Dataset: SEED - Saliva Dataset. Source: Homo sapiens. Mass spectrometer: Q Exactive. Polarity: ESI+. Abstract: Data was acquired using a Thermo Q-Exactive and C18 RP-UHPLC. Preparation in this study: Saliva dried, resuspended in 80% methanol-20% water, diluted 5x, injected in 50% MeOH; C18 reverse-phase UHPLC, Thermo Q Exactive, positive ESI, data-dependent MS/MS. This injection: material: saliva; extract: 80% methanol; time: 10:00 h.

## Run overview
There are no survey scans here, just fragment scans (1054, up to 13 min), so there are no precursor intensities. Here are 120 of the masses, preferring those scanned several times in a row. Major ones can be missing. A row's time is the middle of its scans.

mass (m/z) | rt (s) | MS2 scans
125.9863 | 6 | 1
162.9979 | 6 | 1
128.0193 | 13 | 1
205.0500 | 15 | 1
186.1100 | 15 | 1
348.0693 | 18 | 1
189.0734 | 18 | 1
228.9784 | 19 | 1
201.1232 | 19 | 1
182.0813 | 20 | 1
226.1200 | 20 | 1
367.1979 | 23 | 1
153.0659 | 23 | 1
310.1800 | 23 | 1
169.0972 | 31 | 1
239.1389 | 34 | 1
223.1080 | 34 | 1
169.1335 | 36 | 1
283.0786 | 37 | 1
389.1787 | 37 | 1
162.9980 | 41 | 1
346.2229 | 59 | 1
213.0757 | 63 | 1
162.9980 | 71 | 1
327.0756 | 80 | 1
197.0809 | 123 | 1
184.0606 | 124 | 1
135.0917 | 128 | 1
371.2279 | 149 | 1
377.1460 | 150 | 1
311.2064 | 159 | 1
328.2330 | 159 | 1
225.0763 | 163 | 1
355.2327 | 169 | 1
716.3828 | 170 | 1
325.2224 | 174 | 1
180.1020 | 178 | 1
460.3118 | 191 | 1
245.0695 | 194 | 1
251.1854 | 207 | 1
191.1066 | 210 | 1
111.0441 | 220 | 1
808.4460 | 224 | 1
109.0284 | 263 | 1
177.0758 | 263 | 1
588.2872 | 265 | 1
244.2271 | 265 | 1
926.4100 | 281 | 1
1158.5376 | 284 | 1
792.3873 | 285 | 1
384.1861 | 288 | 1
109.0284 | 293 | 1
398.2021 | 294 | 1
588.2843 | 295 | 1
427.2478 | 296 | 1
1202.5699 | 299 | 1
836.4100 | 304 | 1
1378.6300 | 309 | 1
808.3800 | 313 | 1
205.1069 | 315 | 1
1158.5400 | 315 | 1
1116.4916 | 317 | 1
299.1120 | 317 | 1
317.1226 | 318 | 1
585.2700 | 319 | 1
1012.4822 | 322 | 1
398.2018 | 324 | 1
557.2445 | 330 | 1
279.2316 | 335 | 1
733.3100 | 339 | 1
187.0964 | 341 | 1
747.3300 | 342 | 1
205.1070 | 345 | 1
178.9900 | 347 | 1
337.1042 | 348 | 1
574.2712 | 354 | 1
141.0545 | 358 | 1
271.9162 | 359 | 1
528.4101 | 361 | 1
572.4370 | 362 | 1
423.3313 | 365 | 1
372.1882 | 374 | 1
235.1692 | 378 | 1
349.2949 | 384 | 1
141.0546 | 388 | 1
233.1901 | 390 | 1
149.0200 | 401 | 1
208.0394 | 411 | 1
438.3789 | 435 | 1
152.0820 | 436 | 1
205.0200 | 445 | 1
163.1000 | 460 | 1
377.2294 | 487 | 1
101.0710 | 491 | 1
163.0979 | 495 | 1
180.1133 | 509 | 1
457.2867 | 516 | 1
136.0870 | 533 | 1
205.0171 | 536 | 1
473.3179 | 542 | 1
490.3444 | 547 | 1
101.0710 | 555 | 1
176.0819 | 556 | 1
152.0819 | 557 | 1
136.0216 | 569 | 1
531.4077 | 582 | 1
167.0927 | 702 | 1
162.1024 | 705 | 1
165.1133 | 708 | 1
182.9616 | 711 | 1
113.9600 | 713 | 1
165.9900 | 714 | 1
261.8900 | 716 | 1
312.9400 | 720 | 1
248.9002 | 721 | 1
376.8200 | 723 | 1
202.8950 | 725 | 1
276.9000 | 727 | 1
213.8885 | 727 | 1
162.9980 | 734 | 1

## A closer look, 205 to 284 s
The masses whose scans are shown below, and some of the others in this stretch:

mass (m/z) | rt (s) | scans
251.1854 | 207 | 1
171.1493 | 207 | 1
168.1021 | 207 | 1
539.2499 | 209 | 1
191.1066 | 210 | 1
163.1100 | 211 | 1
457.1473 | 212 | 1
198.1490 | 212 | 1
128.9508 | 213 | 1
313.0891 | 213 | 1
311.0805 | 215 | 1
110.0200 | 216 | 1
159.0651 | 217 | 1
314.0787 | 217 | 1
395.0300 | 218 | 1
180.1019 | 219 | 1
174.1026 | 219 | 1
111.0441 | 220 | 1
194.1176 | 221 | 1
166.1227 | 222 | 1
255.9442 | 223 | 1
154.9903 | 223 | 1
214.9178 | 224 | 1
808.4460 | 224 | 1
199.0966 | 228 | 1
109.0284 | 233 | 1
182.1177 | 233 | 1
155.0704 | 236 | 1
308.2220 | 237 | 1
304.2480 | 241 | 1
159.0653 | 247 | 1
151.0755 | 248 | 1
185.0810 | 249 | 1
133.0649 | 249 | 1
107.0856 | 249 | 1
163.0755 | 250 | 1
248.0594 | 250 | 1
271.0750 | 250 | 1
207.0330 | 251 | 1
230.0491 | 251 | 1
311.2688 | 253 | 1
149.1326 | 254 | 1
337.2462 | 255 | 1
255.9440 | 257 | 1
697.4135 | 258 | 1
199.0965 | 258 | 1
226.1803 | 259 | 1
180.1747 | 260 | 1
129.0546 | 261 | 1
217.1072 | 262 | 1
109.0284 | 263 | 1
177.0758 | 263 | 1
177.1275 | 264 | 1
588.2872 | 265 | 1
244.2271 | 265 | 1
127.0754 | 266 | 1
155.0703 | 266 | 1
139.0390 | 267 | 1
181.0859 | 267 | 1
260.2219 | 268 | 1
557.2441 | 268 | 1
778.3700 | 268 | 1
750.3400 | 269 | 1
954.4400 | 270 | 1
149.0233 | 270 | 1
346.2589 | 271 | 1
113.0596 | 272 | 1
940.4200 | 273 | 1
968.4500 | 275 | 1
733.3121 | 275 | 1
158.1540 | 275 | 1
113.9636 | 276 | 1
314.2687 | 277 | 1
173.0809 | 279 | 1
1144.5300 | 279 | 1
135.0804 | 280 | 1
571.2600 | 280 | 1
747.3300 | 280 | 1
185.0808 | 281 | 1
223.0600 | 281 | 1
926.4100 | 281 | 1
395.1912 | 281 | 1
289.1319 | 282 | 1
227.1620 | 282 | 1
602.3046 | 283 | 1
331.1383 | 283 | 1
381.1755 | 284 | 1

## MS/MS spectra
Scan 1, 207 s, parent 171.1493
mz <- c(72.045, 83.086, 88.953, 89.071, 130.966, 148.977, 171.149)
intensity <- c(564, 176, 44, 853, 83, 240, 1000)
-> C9H19N2O+; most likely C9H18N2O as [M+H]+. No structure assigned. (p = 0.89).
Chance of each structure for C9H18N2O [M+H]+: 3-Cyclohexyl-1,1-dimethylurea, CN(C)C(=O)NC1CCCCC1: 14% | none of these: 86%
Peak assignments: 72.045 C3H6NO+ (C6H13N lost) | 83.086 C6H11+ (C3H8N2O lost) | 89.071 C3H9N2O+ (C6H10 lost) | 171.149 C9H19N2O+ (precursor)

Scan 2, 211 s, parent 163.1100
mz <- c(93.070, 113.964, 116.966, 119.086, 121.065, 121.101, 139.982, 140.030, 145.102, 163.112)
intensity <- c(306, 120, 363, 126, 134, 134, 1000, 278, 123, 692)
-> C11H15O+; most likely C11H14O as [M+H]+. No structure assigned.

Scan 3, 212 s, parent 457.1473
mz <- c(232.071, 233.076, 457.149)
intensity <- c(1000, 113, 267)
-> Tentative composition C22H26NaO9+. (p = 0.74).
Peak assignments: 232.071 C11H13NaO4+• | 457.149 C22H26NaO9+ (precursor)

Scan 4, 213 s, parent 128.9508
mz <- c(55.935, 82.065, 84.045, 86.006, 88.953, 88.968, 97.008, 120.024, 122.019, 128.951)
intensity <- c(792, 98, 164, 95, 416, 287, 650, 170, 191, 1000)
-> Reads as inorganic or metal-containing ion. (p = 0.80)

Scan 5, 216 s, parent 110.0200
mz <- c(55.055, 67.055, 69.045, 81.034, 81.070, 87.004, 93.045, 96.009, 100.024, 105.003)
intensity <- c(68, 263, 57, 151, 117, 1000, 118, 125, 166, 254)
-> Reads as inorganic or metal-containing ion. This scan alone may not settle the call. (p = 0.89)

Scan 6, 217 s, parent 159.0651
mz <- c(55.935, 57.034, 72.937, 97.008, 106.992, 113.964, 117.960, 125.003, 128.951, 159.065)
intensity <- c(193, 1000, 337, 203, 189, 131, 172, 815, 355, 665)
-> Tentative composition C7H11O4+. This scan alone may not settle the call.

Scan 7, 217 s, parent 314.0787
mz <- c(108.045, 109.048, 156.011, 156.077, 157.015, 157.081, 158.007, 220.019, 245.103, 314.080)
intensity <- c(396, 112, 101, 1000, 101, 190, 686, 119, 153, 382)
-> Fragments with one fitting formula: 156.077 C6H10N3O2+, 108.045 C6H6NO+.

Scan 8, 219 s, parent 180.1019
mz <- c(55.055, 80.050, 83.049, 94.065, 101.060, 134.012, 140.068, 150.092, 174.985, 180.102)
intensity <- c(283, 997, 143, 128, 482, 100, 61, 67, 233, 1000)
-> Composition C10H14NO2+; not identified further. (p = 1.00).
Chance of each structure for C10H14NO2 [M]+: carboxybutylpyridinium, O=C(O)CCCC[n+]1ccccc1: 29% | none of these: 71%
Peak assignments: 55.055 C4H7+ | 80.050 C5H6N+ | 83.049 C5H7O+ (C5H7NO lost) | 94.065 C6H8N+ (C4H6O2 lost) | 101.060 C5H9O2+ (C5H5N lost) | 150.092 C9H12NO+ (CH2O lost) | 180.102 C10H14NO2+ (precursor)

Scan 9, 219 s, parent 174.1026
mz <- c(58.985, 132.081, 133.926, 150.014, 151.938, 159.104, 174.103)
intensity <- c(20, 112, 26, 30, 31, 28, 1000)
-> C10H12N3+; most likely C10H11N3 as [M+H]+. No structure assigned.

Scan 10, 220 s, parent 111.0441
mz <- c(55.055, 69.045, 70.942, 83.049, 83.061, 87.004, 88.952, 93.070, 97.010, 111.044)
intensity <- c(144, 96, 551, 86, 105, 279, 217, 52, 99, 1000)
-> C6H7O2+; most likely C6H6O2 as [M+H]+. No structure assigned.

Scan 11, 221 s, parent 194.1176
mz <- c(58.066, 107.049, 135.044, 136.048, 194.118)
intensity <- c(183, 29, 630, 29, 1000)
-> Tentatively (4-carboxyphenyl)methyl-trimethylazanium, C[N+](C)(C)Cc1ccc(C(=O)O)cc1 (C11H16NO2, [M]+). (p = 0.58).
Chance of each structure for C11H16NO2 [M]+: (4-carboxyphenyl)methyl-trimethylazanium, C[N+](C)(C)Cc1ccc(C(=O)O)cc1: 58% | (3-carboxyphenyl)methyl-trimethylazanium, C[N+](C)(C)Cc1cccc(C(=O)O)c1: 6% | none of these: 36%
Peak assignments: 58.066 C3H8N+ | 107.049 C7H7O+ (C4H9NO lost) | 135.044 C8H7O2+ (C3H9N lost) | 194.118 C11H16NO2+ (precursor)

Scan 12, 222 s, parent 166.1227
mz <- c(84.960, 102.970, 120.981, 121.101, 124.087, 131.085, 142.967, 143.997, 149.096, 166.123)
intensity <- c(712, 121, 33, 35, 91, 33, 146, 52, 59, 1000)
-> Tentative composition C10H16NO+.

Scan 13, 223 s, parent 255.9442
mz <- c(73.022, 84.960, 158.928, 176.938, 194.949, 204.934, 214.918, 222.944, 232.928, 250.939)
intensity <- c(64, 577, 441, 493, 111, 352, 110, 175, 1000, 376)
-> Reads as inorganic or metal-containing ion. (p = 0.80)

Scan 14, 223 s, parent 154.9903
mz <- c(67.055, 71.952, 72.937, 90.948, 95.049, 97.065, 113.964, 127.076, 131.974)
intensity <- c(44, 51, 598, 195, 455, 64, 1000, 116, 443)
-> Reads as inorganic or metal-containing ion. (p = 0.80)

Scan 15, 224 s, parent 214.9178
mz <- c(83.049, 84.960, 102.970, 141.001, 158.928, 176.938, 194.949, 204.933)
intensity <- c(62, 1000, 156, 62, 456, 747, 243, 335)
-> Reads as inorganic or metal-containing ion. (p = 0.80)

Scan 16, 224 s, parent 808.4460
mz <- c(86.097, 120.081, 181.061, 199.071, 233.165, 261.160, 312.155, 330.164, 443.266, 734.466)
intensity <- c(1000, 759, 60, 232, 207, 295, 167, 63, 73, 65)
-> C38H62N7O12+; most likely C38H61N7O12 as [M+H]+. No structure assigned. (p = 0.92). Class: Polypeptides.
Peak assignments: 86.097 C5H12N+ | 120.081 C8H10N+ | 181.061 C8H9N2O3+ | 199.071 C8H11N2O4+ | 233.165 C14H21N2O+ | 261.160 C15H21N2O2+ | 443.266 C24H35N4O4+

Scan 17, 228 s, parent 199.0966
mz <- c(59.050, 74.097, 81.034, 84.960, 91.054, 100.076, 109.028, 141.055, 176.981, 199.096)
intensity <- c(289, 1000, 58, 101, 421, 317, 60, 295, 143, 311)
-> C10H15O4+; most likely C10H14O4 as [M+H]+. No structure assigned.

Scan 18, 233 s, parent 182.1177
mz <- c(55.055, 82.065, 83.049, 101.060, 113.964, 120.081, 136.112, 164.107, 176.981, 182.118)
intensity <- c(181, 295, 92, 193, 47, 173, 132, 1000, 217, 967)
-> C10H16NO2+; most likely C10H15NO2 as [M+H]+. No structure assigned. (p = 0.99).
Chance of each structure for C10H15NO2 [M+H]+: Cc1cccn1CCCCC(=O)O (in silico): 6% | 5-(3-methyl-1H-pyrrol-2-yl)pentanoic acid, Cc1cc[nH]c1CCCCC(=O)O: 5% | 5-(3-methylpyrrol-1-yl)pentanoic acid, Cc1ccn(CCCCC(=O)O)c1: 5% | none of these: 84%
Peak assignments: 55.055 C4H7+ | 82.065 C5H8N+ | 83.049 C5H7O+ (C5H9NO lost) | 101.060 C5H9O2+ (C5H7N lost) | 120.081 C8H10N+ (C2H6O2 lost) | 136.112 C9H14N+ (CH2O2 lost) | 164.107 C10H14NO+ (H2O lost) | 182.118 C10H16NO2+ (precursor)

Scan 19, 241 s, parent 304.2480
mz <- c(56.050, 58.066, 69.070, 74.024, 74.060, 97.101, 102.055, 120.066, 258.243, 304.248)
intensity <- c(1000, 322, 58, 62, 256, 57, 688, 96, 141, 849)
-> C16H34NO4+; most likely C16H33NO4 as [M+H]+. No structure assigned. (p = 0.83).
Peak assignments: 56.050 C3H6N+ | 58.066 C3H8N+ | 69.070 C5H9+ | 74.024 C2H4NO2+ | 74.060 C3H8NO+ | 97.101 C7H13+ | 102.055 C4H8NO2+ | 120.066 C4H10NO3+ | 258.243 C15H32NO2+ (CH2O2 lost) | 304.248 C16H34NO4+ (precursor)

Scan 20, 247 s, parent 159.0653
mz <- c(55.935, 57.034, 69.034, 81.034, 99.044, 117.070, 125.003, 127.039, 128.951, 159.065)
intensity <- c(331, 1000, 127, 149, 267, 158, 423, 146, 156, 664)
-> Composition C7H11O4+; not identified further. (p = 0.97).
Chance of each structure for C7H10O4 [M+H]+: methyl (Z)-2-acetyloxybut-2-enoate, CC=C(OC(C)=O)C(=O)OC: 11% | 2-acetyloxyprop-1-enyl acetate, CC(=O)OC=C(C)OC(C)=O: 5% | (2-acetyloxiran-2-yl)methyl acetate, CC(=O)OCC1(C(C)=O)CO1: 5% | [(E)-3-acetyloxyprop-2-enyl] acetate, CC(=O)OC=CCOC(C)=O: 4% | none of these: 75%
Peak assignments: 57.034 C3H5O+ | 69.034 C4H5O+ (C3H6O3 lost) | 81.034 C5H5O+ (C2H6O3 lost) | 99.044 C5H7O2+ (C2H4O2 lost) | 127.039 C6H7O3+ (CH4O lost) | 159.065 C7H11O4+ (precursor)

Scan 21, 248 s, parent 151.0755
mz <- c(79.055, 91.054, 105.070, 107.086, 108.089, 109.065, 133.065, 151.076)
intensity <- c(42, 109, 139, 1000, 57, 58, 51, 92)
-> Composition C9H11O2+; not identified further. (p = 1.00). Class: Benzene and substituted derivatives.
Peak assignments: 79.055 C6H7+ (C3H4O2 lost) | 91.054 C7H7+ (C2H4O2 lost) | 105.070 C8H9+ (CH2O2 lost) | 107.086 C8H11+ (CO2 lost) | 109.065 C7H9O+ (C2H2O lost) | 133.065 C9H9O+ (H2O lost) | 151.076 C9H11O2+ (precursor)

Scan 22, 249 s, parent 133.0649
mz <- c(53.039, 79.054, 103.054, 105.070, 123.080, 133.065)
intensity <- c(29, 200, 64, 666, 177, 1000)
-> Composition C9H9O+; not identified further. (p = 1.00). Class: Benzene and substituted derivatives.
Peak assignments: 53.039 C4H5+ (C5H4O lost) | 79.054 C6H7+ (C3H2O lost) | 103.054 C8H7+ (CH2O lost) | 105.070 C8H9+ (CO lost) | 133.065 C9H9O+ (precursor)

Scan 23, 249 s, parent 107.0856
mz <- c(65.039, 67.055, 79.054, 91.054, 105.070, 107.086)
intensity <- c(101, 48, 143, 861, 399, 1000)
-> Composition C8H11+; not identified further. (p = 1.00).
Peak assignments: 65.039 C5H5+ (C3H6 lost) | 67.055 C5H7+ (C3H4 lost) | 79.054 C6H7+ (C2H4 lost) | 91.054 C7H7+ (CH4 lost) | 107.086 C8H11+ (precursor)

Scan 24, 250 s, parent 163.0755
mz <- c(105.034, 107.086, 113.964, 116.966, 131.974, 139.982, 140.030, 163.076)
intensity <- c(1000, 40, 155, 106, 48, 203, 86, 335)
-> Composition C10H11O2+; not identified further. (p = 0.94).
Chance of each structure: 3-hydroxypropyl benzoate, O=C(OCCCO)c1ccccc1 as [M+H-H2O]+: 5% | Benzoylacetone, CC(=O)CC(=O)c1ccccc1 as [M+H]+: 5% | Allyl benzoate, C=CCOC(=O)c1ccccc1 as [M+H]+: 4% | none of these: 86%
Peak assignments: 105.034 C7H5O+ (C3H6O lost) | 107.086 C8H11+ (C2O2 lost) | 163.076 C10H11O2+ (precursor)

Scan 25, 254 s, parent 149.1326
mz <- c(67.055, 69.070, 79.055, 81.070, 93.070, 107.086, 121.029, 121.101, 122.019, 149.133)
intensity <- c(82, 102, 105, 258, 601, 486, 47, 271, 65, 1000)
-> Composition C11H17+; not identified further. (p = 1.00).
Peak assignments: 67.055 C5H7+ (C6H10 lost) | 69.070 C5H9+ (C6H8 lost) | 79.055 C6H7+ (C5H10 lost) | 81.070 C6H9+ (C5H8 lost) | 93.070 C7H9+ (C4H8 lost) | 107.086 C8H11+ (C3H6 lost) | 121.101 C9H13+ (C2H4 lost) | 149.133 C11H17+ (precursor)

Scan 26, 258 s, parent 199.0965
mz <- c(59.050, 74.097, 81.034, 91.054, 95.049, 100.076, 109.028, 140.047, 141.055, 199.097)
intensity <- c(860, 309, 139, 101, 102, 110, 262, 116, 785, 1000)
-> Composition C10H15O4+; not identified further. (p = 0.99).
Peak assignments: 59.050 C3H7O+ | 81.034 C5H5O+ | 91.054 C7H7+ | 95.049 C6H7O+ | 109.028 C6H5O2+ (C4H10O2 lost) | 140.047 C7H8O3+• | 141.055 C7H9O3+ (C3H6O lost) | 199.097 C10H15O4+ (precursor)

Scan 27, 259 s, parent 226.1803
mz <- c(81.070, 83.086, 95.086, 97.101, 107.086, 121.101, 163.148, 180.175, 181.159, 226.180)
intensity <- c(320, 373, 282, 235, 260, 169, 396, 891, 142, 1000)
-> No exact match. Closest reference: FA 13:1;O2 ([M+H-H2O]+ 227.1642), shifted by -0.9840 (+HN -O). That gives C13H24NO2+. Reads as O replaced by NH (such as acid to amide). The scaffold is a hypothesis.
Peak assignments: 81.070 C6H9+ | 83.086 C6H11+ | 95.086 C7H11+ | 97.101 C7H13+ | 107.086 C8H11+ | 121.101 C9H13+ | 163.148 C12H19+ (CH5NO2 lost) | 180.175 C12H22N+ (CH2O2 lost) | 181.159 C12H21O+ (CH3NO lost) | 226.180 C13H24NO2+ (precursor)

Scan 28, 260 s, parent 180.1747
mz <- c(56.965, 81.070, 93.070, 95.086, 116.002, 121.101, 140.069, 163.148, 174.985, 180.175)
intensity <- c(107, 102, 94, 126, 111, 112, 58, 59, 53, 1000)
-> Composition C12H22N+; not identified further. Possibly formed in the source. (p = 1.00).
Peak assignments: 81.070 C6H9+ (C6H13N lost) | 93.070 C7H9+ (C5H13N lost) | 95.086 C7H11+ (C5H11N lost) | 121.101 C9H13+ (C3H9N lost) | 163.148 C12H19+ (NH3 lost) | 180.175 C12H22N+ (precursor)

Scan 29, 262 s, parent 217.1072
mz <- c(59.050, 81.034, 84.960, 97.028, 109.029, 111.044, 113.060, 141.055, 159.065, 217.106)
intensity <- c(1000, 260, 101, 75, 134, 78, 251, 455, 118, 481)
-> Composition C10H17O5+; not identified further. (p = 0.93).
Peak assignments: 59.050 C3H7O+ | 81.034 C5H5O+ | 97.028 C5H5O2+ | 109.029 C6H5O2+ | 111.044 C6H7O2+ | 113.060 C6H9O2+ | 141.055 C7H9O3+ (C3H8O2 lost) | 159.065 C7H11O4+ (C3H6O lost) | 217.106 C10H17O5+ (precursor)

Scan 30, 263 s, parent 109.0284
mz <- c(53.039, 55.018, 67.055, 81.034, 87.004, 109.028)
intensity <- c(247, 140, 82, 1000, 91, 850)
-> Composition C6H5O2+; not identified further. (p = 1.00).
Chance of each structure: 1,4-benzoquinone, O=C1C=CC(=O)C=C1 as [M+H]+: 27% | 5-Hydroxymethyl-2-furancarboxaldehyde, O=Cc1ccc(CO)o1 as [M+H-H2O]+: 10% | 1,2-Benzoquinone, O=C1C=CC=CC1=O as [M+H]+: 6% | none of these: 57%
Peak assignments: 53.039 C4H5+ (C2O2 lost) | 55.018 C3H3O+ (C3H2O lost) | 81.034 C5H5O+ (CO lost) | 109.028 C6H5O2+ (precursor)

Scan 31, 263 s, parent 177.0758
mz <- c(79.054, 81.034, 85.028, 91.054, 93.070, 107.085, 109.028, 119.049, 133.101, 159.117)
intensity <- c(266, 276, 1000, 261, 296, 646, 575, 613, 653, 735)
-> C7H13O5+; most likely C7H12O5 as [M+H]+. No structure assigned.

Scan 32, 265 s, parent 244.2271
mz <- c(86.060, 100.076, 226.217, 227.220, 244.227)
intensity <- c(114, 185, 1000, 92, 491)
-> C14H30NO2+; most likely C14H29NO2 as [M+H]+. No structure assigned. (p = 0.95).
Peak assignments: 86.060 C4H8NO+ | 100.076 C5H10NO+ | 226.217 C14H28NO+ (H2O lost) | 244.227 C14H30NO2+ (precursor)

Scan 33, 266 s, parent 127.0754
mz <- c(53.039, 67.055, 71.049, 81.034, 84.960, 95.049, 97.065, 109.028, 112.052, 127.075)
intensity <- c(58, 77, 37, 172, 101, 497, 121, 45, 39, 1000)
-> Composition C7H11O2+; not identified further. Possibly formed in the source. (p = 0.99).
Peak assignments: 53.039 C4H5+ (C3H6O2 lost) | 67.055 C5H7+ (C2H4O2 lost) | 71.049 C4H7O+ (C3H4O lost) | 81.034 C5H5O+ (C2H6O lost) | 95.049 C6H7O+ (CH4O lost) | 97.065 C6H9O+ (CH2O lost) | 127.075 C7H11O2+ (precursor)

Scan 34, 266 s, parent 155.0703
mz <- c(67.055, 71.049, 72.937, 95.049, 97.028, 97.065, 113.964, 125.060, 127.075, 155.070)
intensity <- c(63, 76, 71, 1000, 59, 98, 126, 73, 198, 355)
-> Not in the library, but it fragments like 3,4-Dimethoxy-5-hydroxybenzaldehyde (COc1cc(C=O)cc(O)c1OC) offset by -27.9949 = -CO. Ion C8H11O3+, neutral C8H10O3. Treat the relationship as a lead only.
Peak assignments: 67.055 C5H7+ (C3H4O3 lost) | 95.049 C6H7O+ (C2H4O2 lost) | 97.028 C5H5O2+ (C3H6O lost) | 127.075 C7H11O2+ (CO lost) | 155.070 C8H11O3+ (precursor)

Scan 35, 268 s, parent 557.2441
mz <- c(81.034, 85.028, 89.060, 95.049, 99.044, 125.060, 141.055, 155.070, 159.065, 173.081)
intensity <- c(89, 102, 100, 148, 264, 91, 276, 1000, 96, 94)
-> Composition C23H41O15+; not identified further. (p = 0.97).
Peak assignments: 81.034 C5H5O+ | 85.028 C4H5O2+ | 89.060 C4H9O2+ | 95.049 C6H7O+ | 99.044 C5H7O2+ | 125.060 C7H9O2+ | 141.055 C7H9O3+ | 155.070 C8H11O3+ | 159.065 C7H11O4+ | 173.081 C8H13O4+

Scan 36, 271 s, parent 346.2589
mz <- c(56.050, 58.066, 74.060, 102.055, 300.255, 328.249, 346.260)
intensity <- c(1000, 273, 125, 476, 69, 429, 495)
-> C18H36NO5+; most likely C18H35NO5 as [M+H]+. No structure assigned. (p = 0.95).
Peak assignments: 56.050 C3H6N+ | 58.066 C3H8N+ | 74.060 C3H8NO+ | 102.055 C4H8NO2+ | 328.249 C18H34NO4+ (H2O lost) | 346.260 C18H36NO5+ (precursor)

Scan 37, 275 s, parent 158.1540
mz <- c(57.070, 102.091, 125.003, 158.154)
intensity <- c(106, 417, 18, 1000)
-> C9H20NO+; most likely C9H19NO as [M+H]+. No structure assigned. (p = 0.97).
Peak assignments: 57.070 C4H9+ | 102.091 C5H12NO+ (C4H8 lost) | 158.154 C9H20NO+ (precursor)

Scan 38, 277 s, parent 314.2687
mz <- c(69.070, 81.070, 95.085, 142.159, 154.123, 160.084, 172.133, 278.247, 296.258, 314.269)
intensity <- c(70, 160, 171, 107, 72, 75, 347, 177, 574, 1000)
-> Composition C18H36NO3+; not identified further. (p = 0.99).
Peak assignments: 69.070 C5H9+ | 81.070 C6H9+ | 95.085 C7H11+ | 142.159 C9H20N+ | 154.123 C9H16NO+ | 172.133 C9H18NO2+ | 278.247 C18H32NO+ (2 H2O lost) | 296.258 C18H34NO2+ (H2O lost) | 314.269 C18H36NO3+ (precursor)

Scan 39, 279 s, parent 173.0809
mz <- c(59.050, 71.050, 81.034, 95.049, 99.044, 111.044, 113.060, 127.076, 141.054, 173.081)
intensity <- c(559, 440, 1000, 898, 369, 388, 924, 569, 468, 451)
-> Composition C8H13O4+; not identified further. (p = 1.00).
Peak assignments: 59.050 C3H7O+ | 71.050 C4H7O+ | 81.034 C5H5O+ (C3H8O3 lost) | 95.049 C6H7O+ (C2H6O3 lost) | 99.044 C5H7O2+ (C3H6O2 lost) | 111.044 C6H7O2+ (C2H6O2 lost) | 113.060 C6H9O2+ (C2H4O2 lost) | 127.076 C7H11O2+ (CH2O2 lost) | 141.054 C7H9O3+ (CH4O lost) | 173.081 C8H13O4+ (precursor)

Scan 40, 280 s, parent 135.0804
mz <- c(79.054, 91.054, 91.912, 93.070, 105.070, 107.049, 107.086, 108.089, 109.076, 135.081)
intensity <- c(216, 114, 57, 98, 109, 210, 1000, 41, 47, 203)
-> Composition C9H11O+; not identified further. (p = 1.00).
Peak assignments: 79.054 C6H7+ (C3H4O lost) | 91.054 C7H7+ (C2H4O lost) | 93.070 C7H9+ (C2H2O lost) | 105.070 C8H9+ (CH2O lost) | 107.049 C7H7O+ (C2H4 lost) | 107.086 C8H11+ (CO lost) | 135.081 C9H11O+ (precursor)

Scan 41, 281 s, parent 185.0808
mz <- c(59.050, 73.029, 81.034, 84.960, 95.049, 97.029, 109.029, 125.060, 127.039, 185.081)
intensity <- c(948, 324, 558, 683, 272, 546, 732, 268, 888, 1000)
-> Composition C9H13O4+; not identified further. (p = 0.99).
Peak assignments: 59.050 C3H7O+ | 73.029 C3H5O2+ | 81.034 C5H5O+ | 95.049 C6H7O+ (C3H6O3 lost) | 97.029 C5H5O2+ (C4H8O2 lost) | 109.029 C6H5O2+ (C3H8O2 lost) | 125.060 C7H9O2+ (C2H4O2 lost) | 127.039 C6H7O3+ (C3H6O lost) | 185.081 C9H13O4+ (precursor)

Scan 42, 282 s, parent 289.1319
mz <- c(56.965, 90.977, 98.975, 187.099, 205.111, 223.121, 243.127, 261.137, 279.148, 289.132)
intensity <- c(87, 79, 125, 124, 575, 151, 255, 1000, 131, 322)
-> Probably not a sample metabolite as such: calcium adduct ion, CaC12H25O5+. (p = 0.70)

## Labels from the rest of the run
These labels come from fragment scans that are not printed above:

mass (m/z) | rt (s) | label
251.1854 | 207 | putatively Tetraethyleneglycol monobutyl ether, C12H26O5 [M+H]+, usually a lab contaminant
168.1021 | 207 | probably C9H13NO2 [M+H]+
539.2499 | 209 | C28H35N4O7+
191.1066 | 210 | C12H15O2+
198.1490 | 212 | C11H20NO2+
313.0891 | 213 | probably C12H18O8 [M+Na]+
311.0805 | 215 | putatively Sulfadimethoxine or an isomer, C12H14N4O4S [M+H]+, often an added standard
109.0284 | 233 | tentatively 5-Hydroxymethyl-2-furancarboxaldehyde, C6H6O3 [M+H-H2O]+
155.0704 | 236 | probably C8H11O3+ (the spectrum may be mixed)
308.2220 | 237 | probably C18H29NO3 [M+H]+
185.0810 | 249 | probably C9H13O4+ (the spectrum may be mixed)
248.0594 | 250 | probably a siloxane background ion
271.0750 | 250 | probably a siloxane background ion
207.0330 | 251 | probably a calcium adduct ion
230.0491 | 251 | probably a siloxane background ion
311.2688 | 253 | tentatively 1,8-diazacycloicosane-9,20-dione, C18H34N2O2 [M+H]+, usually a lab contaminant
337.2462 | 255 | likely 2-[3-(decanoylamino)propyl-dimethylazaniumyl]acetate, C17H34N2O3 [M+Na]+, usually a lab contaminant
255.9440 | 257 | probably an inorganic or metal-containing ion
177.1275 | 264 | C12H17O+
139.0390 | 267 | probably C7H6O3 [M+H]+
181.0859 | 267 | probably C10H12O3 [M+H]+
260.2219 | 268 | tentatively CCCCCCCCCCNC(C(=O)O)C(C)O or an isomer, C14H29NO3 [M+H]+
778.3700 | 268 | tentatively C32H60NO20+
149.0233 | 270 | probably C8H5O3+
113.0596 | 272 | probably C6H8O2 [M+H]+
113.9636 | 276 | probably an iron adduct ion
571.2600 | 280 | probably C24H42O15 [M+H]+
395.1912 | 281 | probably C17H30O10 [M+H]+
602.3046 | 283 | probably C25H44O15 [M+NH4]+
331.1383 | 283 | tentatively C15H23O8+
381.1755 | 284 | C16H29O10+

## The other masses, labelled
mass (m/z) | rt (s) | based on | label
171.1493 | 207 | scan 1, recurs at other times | probably C9H18N2O [M+H]+ (perhaps background, or a peak's tail)
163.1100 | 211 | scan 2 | probably C11H14O [M+H]+
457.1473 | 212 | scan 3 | tentatively C22H26NaO9+
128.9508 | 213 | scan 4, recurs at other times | probably an inorganic or metal-containing ion (perhaps background, or a peak's tail)
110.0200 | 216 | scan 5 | probably an inorganic or metal-containing ion
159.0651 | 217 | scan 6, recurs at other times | tentatively C7H11O4+ (perhaps background, or a peak's tail)
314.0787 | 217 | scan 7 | unknown
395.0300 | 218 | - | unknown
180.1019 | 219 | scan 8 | C10H14NO2+
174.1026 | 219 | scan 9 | probably C10H11N3 [M+H]+
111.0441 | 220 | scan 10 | probably C6H6O2 [M+H]+
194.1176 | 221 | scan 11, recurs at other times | tentatively (4-carboxyphenyl)methyl-trimethylazanium, C11H16NO2 [M]+, usually a lab contaminant (perhaps background, or a peak's tail)
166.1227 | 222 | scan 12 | tentatively C10H16NO+
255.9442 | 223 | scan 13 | probably an inorganic or metal-containing ion
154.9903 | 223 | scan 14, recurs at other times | probably an inorganic or metal-containing ion (perhaps background, or a peak's tail)
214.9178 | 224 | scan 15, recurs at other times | probably an inorganic or metal-containing ion (perhaps background, or a peak's tail)
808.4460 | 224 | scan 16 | probably C38H61N7O12 [M+H]+
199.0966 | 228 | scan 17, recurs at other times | probably C10H14O4 [M+H]+ (perhaps background, or a peak's tail)
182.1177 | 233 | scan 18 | probably C10H15NO2 [M+H]+
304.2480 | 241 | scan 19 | probably C16H33NO4 [M+H]+
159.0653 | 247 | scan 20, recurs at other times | C7H11O4+ (perhaps background, or a peak's tail)
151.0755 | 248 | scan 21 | C9H11O2+
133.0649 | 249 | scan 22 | C9H9O+
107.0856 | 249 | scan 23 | C8H11+
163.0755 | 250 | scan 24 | C10H11O2+
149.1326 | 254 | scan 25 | C11H17+
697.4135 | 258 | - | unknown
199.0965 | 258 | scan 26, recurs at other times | C10H15O4+ (perhaps background, or a peak's tail)
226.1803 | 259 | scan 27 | C13H24NO2+
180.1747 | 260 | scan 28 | C12H22N+
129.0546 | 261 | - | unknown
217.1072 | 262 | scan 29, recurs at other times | C10H17O5+ (perhaps background, or a peak's tail)
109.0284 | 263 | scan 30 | C6H5O2+
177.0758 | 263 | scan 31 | probably C7H12O5 [M+H]+
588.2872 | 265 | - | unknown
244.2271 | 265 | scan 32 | probably C14H29NO2 [M+H]+
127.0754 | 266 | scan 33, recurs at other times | C7H11O2+ (perhaps background, or a peak's tail)
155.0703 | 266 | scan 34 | C8H11O3+
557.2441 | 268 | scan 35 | C23H41O15+
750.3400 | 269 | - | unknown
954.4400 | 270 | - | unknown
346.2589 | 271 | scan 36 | probably C18H35NO5 [M+H]+
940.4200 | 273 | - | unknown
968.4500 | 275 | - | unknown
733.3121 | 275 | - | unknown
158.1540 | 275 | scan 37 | probably C9H19NO [M+H]+
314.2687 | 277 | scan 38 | C18H36NO3+
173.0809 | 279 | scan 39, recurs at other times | C8H13O4+ (perhaps background, or a peak's tail)
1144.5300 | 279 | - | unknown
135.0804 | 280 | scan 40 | C9H11O+
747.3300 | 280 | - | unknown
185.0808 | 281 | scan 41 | C9H13O4+
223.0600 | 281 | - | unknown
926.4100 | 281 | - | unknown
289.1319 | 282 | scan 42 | probably a calcium adduct ion
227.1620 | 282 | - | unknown